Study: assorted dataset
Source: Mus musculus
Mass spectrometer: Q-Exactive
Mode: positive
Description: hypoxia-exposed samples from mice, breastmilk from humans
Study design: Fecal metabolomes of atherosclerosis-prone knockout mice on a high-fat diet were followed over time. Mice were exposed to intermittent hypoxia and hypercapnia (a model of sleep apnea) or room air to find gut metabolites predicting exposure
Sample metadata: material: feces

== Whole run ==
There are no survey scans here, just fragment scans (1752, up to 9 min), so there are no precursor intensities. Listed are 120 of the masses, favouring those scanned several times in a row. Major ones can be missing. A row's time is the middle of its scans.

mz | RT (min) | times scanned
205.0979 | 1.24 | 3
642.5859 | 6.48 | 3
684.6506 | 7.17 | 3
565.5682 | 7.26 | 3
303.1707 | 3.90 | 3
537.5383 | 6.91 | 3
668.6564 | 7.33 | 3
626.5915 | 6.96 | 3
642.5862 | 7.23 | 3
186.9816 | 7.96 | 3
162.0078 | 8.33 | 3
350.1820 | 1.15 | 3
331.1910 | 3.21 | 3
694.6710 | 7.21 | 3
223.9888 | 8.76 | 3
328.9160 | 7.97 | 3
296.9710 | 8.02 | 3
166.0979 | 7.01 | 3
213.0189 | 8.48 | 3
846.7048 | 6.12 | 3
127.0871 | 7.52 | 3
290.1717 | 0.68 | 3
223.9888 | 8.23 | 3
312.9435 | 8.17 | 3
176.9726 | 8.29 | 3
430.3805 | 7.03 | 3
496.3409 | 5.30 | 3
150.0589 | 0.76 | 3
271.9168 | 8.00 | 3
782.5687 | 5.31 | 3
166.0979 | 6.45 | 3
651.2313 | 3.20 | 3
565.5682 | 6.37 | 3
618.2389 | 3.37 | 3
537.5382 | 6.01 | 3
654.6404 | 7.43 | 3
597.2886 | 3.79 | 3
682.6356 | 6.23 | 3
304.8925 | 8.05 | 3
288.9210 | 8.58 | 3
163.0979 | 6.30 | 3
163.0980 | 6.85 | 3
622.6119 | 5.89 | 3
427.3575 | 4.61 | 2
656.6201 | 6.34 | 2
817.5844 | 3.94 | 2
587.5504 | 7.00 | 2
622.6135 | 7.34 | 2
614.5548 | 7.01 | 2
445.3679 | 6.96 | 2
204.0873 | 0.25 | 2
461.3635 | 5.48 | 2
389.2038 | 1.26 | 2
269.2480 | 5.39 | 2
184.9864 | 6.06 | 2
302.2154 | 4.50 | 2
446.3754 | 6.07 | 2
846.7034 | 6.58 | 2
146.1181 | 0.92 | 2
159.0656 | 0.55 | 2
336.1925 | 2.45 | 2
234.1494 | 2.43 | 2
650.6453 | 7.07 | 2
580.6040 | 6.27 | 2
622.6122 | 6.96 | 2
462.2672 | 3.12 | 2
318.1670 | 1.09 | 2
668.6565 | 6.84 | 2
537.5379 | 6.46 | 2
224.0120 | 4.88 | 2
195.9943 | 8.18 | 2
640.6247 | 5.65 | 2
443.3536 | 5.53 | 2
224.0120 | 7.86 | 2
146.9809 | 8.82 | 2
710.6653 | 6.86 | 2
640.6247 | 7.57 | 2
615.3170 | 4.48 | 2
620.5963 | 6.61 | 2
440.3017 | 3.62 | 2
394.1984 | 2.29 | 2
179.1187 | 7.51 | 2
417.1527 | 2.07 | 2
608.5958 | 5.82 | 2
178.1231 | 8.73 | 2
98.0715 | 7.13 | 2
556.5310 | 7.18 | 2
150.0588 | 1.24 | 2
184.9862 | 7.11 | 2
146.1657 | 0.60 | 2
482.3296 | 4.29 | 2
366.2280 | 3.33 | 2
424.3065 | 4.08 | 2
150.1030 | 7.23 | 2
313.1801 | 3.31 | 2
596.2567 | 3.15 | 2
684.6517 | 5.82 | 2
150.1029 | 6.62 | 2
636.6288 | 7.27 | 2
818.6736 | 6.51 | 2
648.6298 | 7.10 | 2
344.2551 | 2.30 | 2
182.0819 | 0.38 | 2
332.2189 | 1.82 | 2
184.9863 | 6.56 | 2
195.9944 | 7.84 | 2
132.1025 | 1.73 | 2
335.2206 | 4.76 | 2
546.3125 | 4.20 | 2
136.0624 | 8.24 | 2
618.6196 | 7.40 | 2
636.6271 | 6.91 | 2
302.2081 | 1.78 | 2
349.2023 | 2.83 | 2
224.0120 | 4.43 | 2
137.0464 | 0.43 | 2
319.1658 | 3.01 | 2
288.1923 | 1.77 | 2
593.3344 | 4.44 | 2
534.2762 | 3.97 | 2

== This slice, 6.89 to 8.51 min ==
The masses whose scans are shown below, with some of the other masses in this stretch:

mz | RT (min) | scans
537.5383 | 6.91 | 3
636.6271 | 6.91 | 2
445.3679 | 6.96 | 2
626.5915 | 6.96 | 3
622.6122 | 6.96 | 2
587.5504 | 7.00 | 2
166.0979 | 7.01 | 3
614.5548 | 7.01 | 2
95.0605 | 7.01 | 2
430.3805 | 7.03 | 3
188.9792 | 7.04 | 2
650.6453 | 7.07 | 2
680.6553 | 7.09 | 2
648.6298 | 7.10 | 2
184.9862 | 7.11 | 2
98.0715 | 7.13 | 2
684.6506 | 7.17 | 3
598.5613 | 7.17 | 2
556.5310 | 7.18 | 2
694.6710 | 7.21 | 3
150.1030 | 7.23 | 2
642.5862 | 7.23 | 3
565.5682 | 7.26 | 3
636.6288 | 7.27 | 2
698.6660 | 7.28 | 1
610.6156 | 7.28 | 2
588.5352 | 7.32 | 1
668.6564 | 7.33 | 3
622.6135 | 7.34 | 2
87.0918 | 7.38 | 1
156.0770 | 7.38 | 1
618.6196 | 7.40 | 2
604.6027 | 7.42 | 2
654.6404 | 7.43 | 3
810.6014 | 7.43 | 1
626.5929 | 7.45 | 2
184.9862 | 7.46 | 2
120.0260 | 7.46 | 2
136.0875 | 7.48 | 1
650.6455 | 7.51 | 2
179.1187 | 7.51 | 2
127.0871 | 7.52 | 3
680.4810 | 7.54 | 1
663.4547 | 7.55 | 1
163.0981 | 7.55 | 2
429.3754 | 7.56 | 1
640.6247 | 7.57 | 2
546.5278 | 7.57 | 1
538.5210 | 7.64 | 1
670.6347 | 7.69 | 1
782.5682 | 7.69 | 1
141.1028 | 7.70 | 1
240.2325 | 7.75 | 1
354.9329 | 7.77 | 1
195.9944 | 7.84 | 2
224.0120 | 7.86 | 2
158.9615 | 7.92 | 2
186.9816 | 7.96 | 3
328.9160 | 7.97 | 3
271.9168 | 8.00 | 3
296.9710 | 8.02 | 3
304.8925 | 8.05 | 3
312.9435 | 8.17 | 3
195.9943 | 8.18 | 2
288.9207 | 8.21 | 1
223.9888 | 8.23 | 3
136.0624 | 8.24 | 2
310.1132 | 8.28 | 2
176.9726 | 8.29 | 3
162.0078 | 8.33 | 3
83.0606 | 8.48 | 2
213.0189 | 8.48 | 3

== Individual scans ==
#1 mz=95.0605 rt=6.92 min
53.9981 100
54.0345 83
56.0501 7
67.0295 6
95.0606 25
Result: Ion formula C5H7N2+; adduct and structure open.

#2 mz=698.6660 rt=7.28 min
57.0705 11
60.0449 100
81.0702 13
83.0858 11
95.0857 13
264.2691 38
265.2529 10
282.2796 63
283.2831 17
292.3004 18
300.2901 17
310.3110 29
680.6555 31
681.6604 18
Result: Ion formula C43H88NO5+; adduct and structure open. Confidence 1.00. Likely class: Sphingolipids.
Assigned peaks:
m/z 57.0705 C4H9+
m/z 60.0449 C2H6NO+
m/z 81.0702 C6H9+
m/z 83.0858 C6H11+
m/z 95.0857 C7H11+
m/z 264.2691 C18H34N+
m/z 265.2529 C18H33O+
m/z 282.2796 C18H36NO+
m/z 292.3004 C20H38N+
m/z 300.2901 C18H38NO2+
m/z 310.3110 C20H40NO+
m/z 680.6555 C43H86NO4+ loss of H2O

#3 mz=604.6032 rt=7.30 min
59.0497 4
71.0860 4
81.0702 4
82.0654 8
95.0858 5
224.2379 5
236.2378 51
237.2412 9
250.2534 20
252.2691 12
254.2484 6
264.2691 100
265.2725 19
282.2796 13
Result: Fragments are those of a ceramide. Mass fits Cer 40:1;O2, C40H79NO3, as [M+H-H2O]+.
Assigned peaks:
m/z 59.0497 C3H7O+
m/z 71.0860 C5H11+
m/z 81.0702 C6H9+
m/z 82.0654 C5H8N+
m/z 95.0858 C7H11+
m/z 224.2379 C15H30N+
m/z 236.2378 C16H30N+
m/z 250.2534 C17H32N+
m/z 252.2691 C17H34N+
m/z 254.2484 C16H32NO+
m/z 264.2691 C18H34N+
m/z 282.2796 C18H36NO+

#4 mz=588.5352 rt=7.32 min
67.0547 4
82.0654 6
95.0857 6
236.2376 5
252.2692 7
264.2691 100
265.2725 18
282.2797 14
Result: C38H70NO3+; most likely C38H69NO3 as [M+H]+. No structure assigned. Confidence 0.99.
Assigned peaks:
m/z 67.0547 C5H7+
m/z 82.0654 C5H8N+
m/z 95.0857 C7H11+
m/z 236.2376 C16H30N+
m/z 252.2692 C17H34N+
m/z 264.2691 C18H34N+
m/z 282.2797 C18H36NO+

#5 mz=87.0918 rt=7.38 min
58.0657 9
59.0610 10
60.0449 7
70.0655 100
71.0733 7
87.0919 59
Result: Ion formula C4H11N2+; adduct and structure open. Confidence 1.00.
Assigned peaks:
m/z 58.0657 C3H8N+ loss of CH3N
m/z 59.0610 C2H7N2+ loss of C2H4
m/z 70.0655 C4H8N+ loss of NH3
m/z 87.0919 precursor

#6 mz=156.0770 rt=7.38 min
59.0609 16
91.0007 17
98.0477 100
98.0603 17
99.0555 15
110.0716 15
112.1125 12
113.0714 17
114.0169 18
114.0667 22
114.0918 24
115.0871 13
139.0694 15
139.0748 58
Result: Ion formula C6H10N3O2+; adduct and structure open. Confidence 0.99.
Assigned peaks:
m/z 59.0609 C2H7N2+ loss of C4H3NO2
m/z 98.0603 C5H8NO+ loss of CH2N2O
m/z 99.0555 C4H7N2O+ loss of C2H3NO
m/z 110.0716 C5H8N3+ loss of CH2O2
m/z 113.0714 C5H9N2O+ loss of HNCO
m/z 114.0667 C4H8N3O+ loss of C2H2O
m/z 139.0748 C6H9N3O+•

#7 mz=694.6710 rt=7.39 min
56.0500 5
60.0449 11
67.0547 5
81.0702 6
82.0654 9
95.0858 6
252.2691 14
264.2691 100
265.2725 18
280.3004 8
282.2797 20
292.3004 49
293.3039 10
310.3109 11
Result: C44H88NO4+; most likely C44H87NO4 as [M+H]+. No structure assigned. Confidence 0.93. Likely class: Sphingolipids.
Assigned peaks:
m/z 56.0500 C3H6N+
m/z 60.0449 C2H6NO+
m/z 67.0547 C5H7+
m/z 81.0702 C6H9+
m/z 82.0654 C5H8N+
m/z 95.0858 C7H11+
m/z 252.2691 C17H34N+
m/z 264.2691 C18H34N+
m/z 280.3004 C19H38N+
m/z 282.2797 C18H36NO+
m/z 292.3004 C20H38N+
m/z 310.3109 C20H40NO+

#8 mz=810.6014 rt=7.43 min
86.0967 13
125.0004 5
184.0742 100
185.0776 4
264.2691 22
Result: [M+H]+ of PC 38:4, C46H84NO8P. Confidence 0.98.
Assigned peaks:
m/z 86.0967 C5H12N+
m/z 125.0004 C2H6O4P+
m/z 184.0742 C5H15NO4P+
m/z 264.2691 C18H34N+

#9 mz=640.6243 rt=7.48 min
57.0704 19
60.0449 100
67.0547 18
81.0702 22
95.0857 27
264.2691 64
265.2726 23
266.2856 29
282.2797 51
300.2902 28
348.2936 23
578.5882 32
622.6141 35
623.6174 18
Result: C40H82NO4+; most likely C40H81NO4 as [M+H]+. No structure assigned. Confidence 0.99. Likely class: Sphingolipids.
Assigned peaks:
m/z 57.0704 C4H9+
m/z 60.0449 C2H6NO+
m/z 67.0547 C5H7+
m/z 81.0702 C6H9+
m/z 95.0857 C7H11+
m/z 264.2691 C18H34N+
m/z 266.2856 C18H36N+
m/z 282.2797 C18H36NO+
m/z 300.2902 C18H38NO2+
m/z 578.5882 C38H76NO2+ loss of C2H6O2
m/z 622.6141 C40H80NO3+ loss of H2O

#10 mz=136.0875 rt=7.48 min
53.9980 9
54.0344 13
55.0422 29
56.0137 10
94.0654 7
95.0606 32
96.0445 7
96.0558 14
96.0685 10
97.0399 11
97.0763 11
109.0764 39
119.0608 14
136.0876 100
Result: Ion formula C7H10N3+; adduct and structure open. Confidence 0.94.
Assigned peaks:
m/z 54.0344 C3H4N+ loss of C4H6N2
m/z 94.0654 C6H8N+ loss of CH2N2
m/z 95.0606 C5H7N2+ loss of C2H3N
m/z 96.0558 C4H6N3+ loss of C3H4
m/z 97.0763 C5H9N2+ loss of C2HN
m/z 109.0764 C6H9N2+ loss of HCN
m/z 119.0608 C7H7N2+ loss of NH3
m/z 136.0876 precursor

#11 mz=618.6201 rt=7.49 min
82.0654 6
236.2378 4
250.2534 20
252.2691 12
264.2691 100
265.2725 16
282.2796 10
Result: Cer 18:1;O2/23:0, C41H81NO3, [M+H-H2O]+; ceramide by its class-specific fragments.
Assigned peaks:
m/z 82.0654 C5H8N+
m/z 236.2378 C16H30N+
m/z 250.2534 C17H32N+
m/z 252.2691 C17H34N+
m/z 264.2691 C18H34N+
m/z 282.2796 C18H36NO+

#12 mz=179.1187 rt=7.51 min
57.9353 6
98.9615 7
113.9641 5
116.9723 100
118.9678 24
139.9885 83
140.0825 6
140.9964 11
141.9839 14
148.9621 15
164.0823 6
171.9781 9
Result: Best ion formula, uncertain: C10H15N2O+. Some main peaks are unassigned, so the spectrum may be mixed.

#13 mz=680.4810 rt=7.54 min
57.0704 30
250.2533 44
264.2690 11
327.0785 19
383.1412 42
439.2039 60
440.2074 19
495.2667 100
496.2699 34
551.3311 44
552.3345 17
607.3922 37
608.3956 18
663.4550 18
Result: Ion formula C42H67NO4P+; adduct and structure open. Confidence 0.94. Likely class: Organic phosphoric acids and derivatives.
Assigned peaks:
m/z 57.0704 C4H9+
m/z 250.2533 C17H32N+
m/z 264.2690 C18H34N+
m/z 327.0785 C18H16O4P+
m/z 383.1412 C22H24O4P+
m/z 439.2039 C26H32O4P+
m/z 495.2667 C30H40O4P+
m/z 551.3311 C34H48O4P+
m/z 607.3922 C38H56O4P+ loss of C4H11N
m/z 663.4550 C42H64O4P+ loss of NH3

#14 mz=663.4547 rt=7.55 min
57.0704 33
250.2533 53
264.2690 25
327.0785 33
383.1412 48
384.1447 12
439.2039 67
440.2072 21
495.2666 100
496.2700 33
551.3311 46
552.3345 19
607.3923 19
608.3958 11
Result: [M+H]+ of C42H63O4P; probably Tris(2,4-di-tert-butylphenyl)phosphate, CC(C)(C)c1ccc(OP(=O)(Oc2ccc(C(C)(C)C)cc2C(C)(C)C)Oc2ccc(C(C)(C)C)cc2C(C)(C)C)c(C(C)(C)C)c1 or a near isomer. Confidence 0.80.
Structure candidates for C42H63O4P [M+H]+, most likely first:
Tris(2,4-di-tert-butylphenyl)phosphate, CC(C)(C)c1ccc(OP(=O)(Oc2ccc(C(C)(C)C)cc2C(C)(C)C)Oc2ccc(C(C)(C)C)cc2C(C)(C)C)c(C(C)(C)C)c1: 0.34
tris(3,5-ditert-butylphenyl) phosphate, CC(C)(C)c1cc(OP(=O)(Oc2cc(C(C)(C)C)cc(C(C)(C)C)c2)Oc2cc(C(C)(C)C)cc(C(C)(C)C)c2)cc(C(C)(C)C)c1: 0.07
tris(2,5-ditert-butylphenyl) phosphate, CC(C)(C)c1ccc(C(C)(C)C)c(OP(=O)(Oc2cc(C(C)(C)C)ccc2C(C)(C)C)Oc2cc(C(C)(C)C)ccc2C(C)(C)C)c1: 0.04
not listed: 0.55
Assigned peaks:
m/z 57.0704 C4H9+
m/z 327.0785 C18H16O4P+
m/z 383.1412 C22H24O4P+
m/z 439.2039 C26H32O4P+
m/z 495.2666 C30H40O4P+
m/z 551.3311 C34H48O4P+
m/z 607.3923 C38H56O4P+ loss of C4H8

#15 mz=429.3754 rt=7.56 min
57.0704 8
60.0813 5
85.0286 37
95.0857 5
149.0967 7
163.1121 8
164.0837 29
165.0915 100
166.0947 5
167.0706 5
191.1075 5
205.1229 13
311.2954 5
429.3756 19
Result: Best formula C29H48O2 as [M+H]+; not identified further.
Assigned peaks:
m/z 57.0704 C4H9+
m/z 85.0286 C4H5O2+
m/z 95.0857 C7H11+
m/z 149.0967 C10H13O+
m/z 163.1121 C11H15O+
m/z 164.0837 C10H12O2+•
m/z 165.0915 C10H13O2+
m/z 191.1075 C12H15O2+
m/z 205.1229 C13H17O2+
m/z 311.2954 C20H39O2+
m/z 429.3756 precursor

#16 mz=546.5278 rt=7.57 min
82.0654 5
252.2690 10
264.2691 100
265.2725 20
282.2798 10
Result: Cer 18:1;O2/18:1, C36H69NO3, [M+H-H2O]+; ceramide by its class-specific fragments.
Assigned peaks:
m/z 82.0654 C5H8N+
m/z 252.2690 C17H34N+
m/z 264.2691 C18H34N+
m/z 282.2798 C18H36NO+

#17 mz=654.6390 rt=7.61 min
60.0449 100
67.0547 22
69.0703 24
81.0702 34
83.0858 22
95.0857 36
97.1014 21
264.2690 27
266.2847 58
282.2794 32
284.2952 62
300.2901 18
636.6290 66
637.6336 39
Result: C41H84NO4+; most likely C41H83NO4 as [M+H]+. No structure assigned. Confidence 0.96.
Assigned peaks:
m/z 60.0449 C2H6NO+
m/z 67.0547 C5H7+
m/z 69.0703 C5H9+
m/z 81.0702 C6H9+
m/z 83.0858 C6H11+
m/z 95.0857 C7H11+
m/z 97.1014 C7H13+
m/z 264.2690 C18H34N+
m/z 266.2847 C18H36N+
m/z 282.2794 C18H36NO+
m/z 284.2952 C18H38NO+
m/z 300.2901 C18H38NO2+
m/z 636.6290 C41H82NO3+ loss of H2O

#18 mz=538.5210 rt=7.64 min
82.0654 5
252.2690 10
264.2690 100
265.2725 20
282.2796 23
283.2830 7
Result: Lipid: Cer 18:1;O2/16:0 (C34H67NO3, [M+H]+). Double-bond positions are not determined.
Assigned peaks:
m/z 82.0654 C5H8N+
m/z 252.2690 C17H34N+
m/z 264.2690 C18H34N+
m/z 282.2796 C18H36NO+

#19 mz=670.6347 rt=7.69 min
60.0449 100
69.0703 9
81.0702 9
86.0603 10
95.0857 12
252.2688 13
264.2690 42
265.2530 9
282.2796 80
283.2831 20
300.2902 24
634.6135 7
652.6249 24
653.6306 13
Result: Ion formula C41H84NO5+; adduct and structure open. Confidence 0.99. Likely class: Sphingolipids.
Assigned peaks:
m/z 60.0449 C2H6NO+
m/z 69.0703 C5H9+
m/z 81.0702 C6H9+
m/z 86.0603 C4H8NO+
m/z 95.0857 C7H11+
m/z 252.2688 C17H34N+
m/z 264.2690 C18H34N+
m/z 265.2530 C18H33O+
m/z 282.2796 C18H36NO+
m/z 300.2902 C18H38NO2+
m/z 634.6135 C41H80NO3+ loss of 2 H2O
m/z 652.6249 C41H82NO4+ loss of H2O

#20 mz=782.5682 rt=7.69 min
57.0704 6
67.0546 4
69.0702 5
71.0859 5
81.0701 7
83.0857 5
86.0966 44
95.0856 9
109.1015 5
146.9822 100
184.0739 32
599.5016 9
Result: [M+Na]+ of PC 34:1, C42H82NO8P. Confidence 0.93.
Assigned peaks:
m/z 57.0704 C4H9+
m/z 67.0546 C5H7+
m/z 69.0702 C5H9+
m/z 71.0859 C5H11+
m/z 81.0701 C6H9+
m/z 83.0857 C6H11+
m/z 86.0966 C5H12N+
m/z 95.0856 C7H11+
m/z 109.1015 C8H13+
m/z 146.9822 C2H5NaO4P+
m/z 599.5016 C37H68NaO4+

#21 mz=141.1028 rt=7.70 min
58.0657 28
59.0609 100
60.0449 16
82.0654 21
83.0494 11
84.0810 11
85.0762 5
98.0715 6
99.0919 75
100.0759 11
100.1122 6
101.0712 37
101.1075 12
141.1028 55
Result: Ion formula C7H13N2O+; adduct and structure open. Confidence 1.00.
Assigned peaks:
m/z 58.0657 C3H8N+ loss of C4H5NO
m/z 59.0609 C2H7N2+ loss of C5H6O
m/z 60.0449 C2H6NO+ loss of C5H7N
m/z 82.0654 C5H8N+ loss of C2H5NO
m/z 83.0494 C5H7O+ loss of C2H6N2
m/z 84.0810 C5H10N+ loss of C2H3NO
m/z 85.0762 C4H9N2+ loss of C3H4O
m/z 99.0919 C5H11N2+ loss of C2H2O
m/z 100.0759 C5H10NO+ loss of C2H3N
m/z 101.0712 C4H9N2O+ loss of C3H4
m/z 141.1028 precursor

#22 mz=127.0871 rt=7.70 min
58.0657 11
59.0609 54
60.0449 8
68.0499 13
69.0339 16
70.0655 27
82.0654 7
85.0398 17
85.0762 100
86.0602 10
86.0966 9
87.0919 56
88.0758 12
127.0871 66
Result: C6H11N2O+; most likely C6H10N2O as [M+H]+. No structure assigned. Confidence 0.87.
Structure candidates for C6H10N2O [M+H]+, most likely first:
2,4-dimethyl-4,5-dihydro-1H-pyrimidin-6-one, CC1=NC(C)CC(=O)N1: 0.16
2,5-dimethyl-4,5-dihydro-1H-pyrimidin-6-one, CC1=NCC(C)C(=O)N1: 0.06
not listed: 0.78
Assigned peaks:
m/z 58.0657 C3H8N+ loss of C3H3NO
m/z 59.0609 C2H7N2+ loss of C4H4O
m/z 60.0449 C2H6NO+ loss of C4H5N
m/z 68.0499 C4H6N+ loss of C2H5NO
m/z 69.0339 C4H5O+ loss of C2H6N2
m/z 70.0655 C4H8N+ loss of C2H3NO
m/z 82.0654 C5H8N+ loss of CH3NO
m/z 85.0398 C3H5N2O+ loss of C3H6
m/z 85.0762 C4H9N2+ loss of C2H2O
m/z 86.0602 C4H8NO+ loss of C2H3N
m/z 88.0758 C4H10NO+ loss of C2HN
m/z 127.0871 precursor

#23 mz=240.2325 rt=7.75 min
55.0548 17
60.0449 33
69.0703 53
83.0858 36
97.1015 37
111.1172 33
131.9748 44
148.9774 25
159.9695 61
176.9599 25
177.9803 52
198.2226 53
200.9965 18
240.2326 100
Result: Ion formula C15H30NO+; adduct and structure open.

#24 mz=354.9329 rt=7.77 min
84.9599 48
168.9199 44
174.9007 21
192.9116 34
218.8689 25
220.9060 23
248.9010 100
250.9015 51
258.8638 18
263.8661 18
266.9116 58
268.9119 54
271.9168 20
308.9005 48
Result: Reads as inorganic or metal-containing ion. Confidence 0.80.

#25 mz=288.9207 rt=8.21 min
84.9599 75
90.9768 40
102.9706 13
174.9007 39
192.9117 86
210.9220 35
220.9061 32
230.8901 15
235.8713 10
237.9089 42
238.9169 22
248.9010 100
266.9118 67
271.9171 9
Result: Reads as inorganic or metal-containing ion. Confidence 0.80.

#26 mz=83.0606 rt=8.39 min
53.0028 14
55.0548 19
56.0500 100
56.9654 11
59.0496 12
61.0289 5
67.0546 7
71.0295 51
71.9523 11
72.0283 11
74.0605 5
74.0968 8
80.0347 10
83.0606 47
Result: C4H7N2+; most likely C4H6N2 as [M+H]+. No structure assigned.

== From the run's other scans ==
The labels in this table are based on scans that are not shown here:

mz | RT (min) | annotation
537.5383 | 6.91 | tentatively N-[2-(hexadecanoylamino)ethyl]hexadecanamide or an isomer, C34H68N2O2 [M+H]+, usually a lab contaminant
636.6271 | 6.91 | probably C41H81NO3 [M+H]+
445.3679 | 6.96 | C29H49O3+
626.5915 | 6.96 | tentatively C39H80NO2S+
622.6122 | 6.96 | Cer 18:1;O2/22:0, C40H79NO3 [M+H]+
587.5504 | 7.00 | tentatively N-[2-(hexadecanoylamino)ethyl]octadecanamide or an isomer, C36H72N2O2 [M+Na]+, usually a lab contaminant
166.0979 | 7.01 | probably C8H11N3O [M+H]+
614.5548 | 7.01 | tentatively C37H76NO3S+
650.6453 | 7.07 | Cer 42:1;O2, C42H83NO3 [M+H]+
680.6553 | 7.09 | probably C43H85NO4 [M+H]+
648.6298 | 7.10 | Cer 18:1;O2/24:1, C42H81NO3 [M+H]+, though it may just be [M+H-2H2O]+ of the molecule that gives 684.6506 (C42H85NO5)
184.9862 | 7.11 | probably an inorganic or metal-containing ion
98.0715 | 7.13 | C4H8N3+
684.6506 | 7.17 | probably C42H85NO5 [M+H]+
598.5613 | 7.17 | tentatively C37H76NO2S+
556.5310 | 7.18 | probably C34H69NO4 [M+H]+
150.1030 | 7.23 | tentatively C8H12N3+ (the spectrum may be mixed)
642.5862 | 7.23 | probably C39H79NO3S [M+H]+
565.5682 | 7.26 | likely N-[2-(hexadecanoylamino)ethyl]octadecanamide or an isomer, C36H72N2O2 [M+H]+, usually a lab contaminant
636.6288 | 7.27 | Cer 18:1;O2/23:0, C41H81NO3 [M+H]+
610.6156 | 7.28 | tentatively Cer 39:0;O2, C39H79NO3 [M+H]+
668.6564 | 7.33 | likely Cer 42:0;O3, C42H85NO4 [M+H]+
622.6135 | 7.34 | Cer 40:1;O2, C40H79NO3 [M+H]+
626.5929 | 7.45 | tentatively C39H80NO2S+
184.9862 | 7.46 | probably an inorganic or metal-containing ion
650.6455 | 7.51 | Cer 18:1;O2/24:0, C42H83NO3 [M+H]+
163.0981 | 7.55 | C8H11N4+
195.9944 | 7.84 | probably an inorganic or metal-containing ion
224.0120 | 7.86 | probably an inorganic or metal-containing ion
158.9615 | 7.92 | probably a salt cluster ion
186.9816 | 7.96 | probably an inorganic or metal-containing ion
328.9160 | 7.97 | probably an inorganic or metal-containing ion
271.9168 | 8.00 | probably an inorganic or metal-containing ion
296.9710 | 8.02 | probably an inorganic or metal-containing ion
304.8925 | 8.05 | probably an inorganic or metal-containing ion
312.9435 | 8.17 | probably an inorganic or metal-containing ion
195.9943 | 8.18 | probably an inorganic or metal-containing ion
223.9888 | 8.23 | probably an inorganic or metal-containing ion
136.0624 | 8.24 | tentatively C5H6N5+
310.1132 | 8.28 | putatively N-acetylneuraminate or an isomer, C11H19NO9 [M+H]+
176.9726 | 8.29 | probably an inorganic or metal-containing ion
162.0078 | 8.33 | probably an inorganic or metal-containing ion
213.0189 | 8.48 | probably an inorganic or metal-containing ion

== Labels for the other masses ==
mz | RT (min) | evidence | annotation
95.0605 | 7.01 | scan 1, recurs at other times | probably C5H7N2+ (perhaps background, or a peak's tail)
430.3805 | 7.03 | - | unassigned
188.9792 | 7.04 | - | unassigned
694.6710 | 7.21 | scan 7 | probably C44H87NO4 [M+H]+
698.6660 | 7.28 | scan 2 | C43H88NO5+
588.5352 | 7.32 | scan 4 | probably C38H69NO3 [M+H]+
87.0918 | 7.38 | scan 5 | C4H11N2+
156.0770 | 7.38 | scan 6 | C6H10N3O2+
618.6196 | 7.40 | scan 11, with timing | Cer 18:1;O2/23:0, C41H81NO3 [M+H-H2O]+, though it may just be [M+H-2H2O]+ of the molecule that gives 654.6404 (C41H83NO4)
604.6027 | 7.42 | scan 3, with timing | probably [M+H-H2O]+ of the molecule that gives 622.6135 (Cer 40:1;O2)
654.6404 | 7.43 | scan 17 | probably C41H83NO4 [M+H]+
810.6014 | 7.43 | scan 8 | PC 38:4, C46H84NO8P [M+H]+
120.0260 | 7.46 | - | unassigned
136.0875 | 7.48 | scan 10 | C7H10N3+
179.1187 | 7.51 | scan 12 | tentatively C10H15N2O+ (the spectrum may be mixed)
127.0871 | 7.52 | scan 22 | probably C6H10N2O [M+H]+
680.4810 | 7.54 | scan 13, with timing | probably [M+NH4]+ of the molecule that gives 663.4547 (likely Tris(2,4-di-tert-butylphenyl)phosphate or an isomer), usually a lab contaminant
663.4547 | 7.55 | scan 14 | likely Tris(2,4-di-tert-butylphenyl)phosphate or an isomer, C42H63O4P [M+H]+, usually a lab contaminant
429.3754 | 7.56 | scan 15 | probably C29H48O2 [M+H]+
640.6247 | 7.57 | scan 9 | probably C40H81NO4 [M+H]+
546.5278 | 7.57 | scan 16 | Cer 18:1;O2/18:1, C36H69NO3 [M+H-H2O]+
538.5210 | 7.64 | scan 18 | Cer 18:1;O2/16:0, C34H67NO3 [M+H]+
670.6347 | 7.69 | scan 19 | C41H84NO5+
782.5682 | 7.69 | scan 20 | PC 34:1, C42H82NO8P [M+Na]+
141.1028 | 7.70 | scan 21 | C7H13N2O+
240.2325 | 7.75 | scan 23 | probably C15H30NO+
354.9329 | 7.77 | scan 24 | probably an inorganic or metal-containing ion
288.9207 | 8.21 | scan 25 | probably an inorganic or metal-containing ion
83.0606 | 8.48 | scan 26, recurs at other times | probably C4H6N2 [M+H]+ (perhaps background, or a peak's tail)

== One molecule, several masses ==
- At 7.34 min, 2 masses probably come from one molecule, Cer 40:1;O2 (C40H79NO3): 622.6135 [M+H]+ and 604.6027 [M+H-H2O]+.
- At 7.55 min, 2 masses probably come from one molecule, likely Tris(2,4-di-tert-butylphenyl)phosphate or an isomer (C42H63O4P), usually a lab contaminant: 663.4547 [M+H]+ and 680.4810 [M+NH4]+.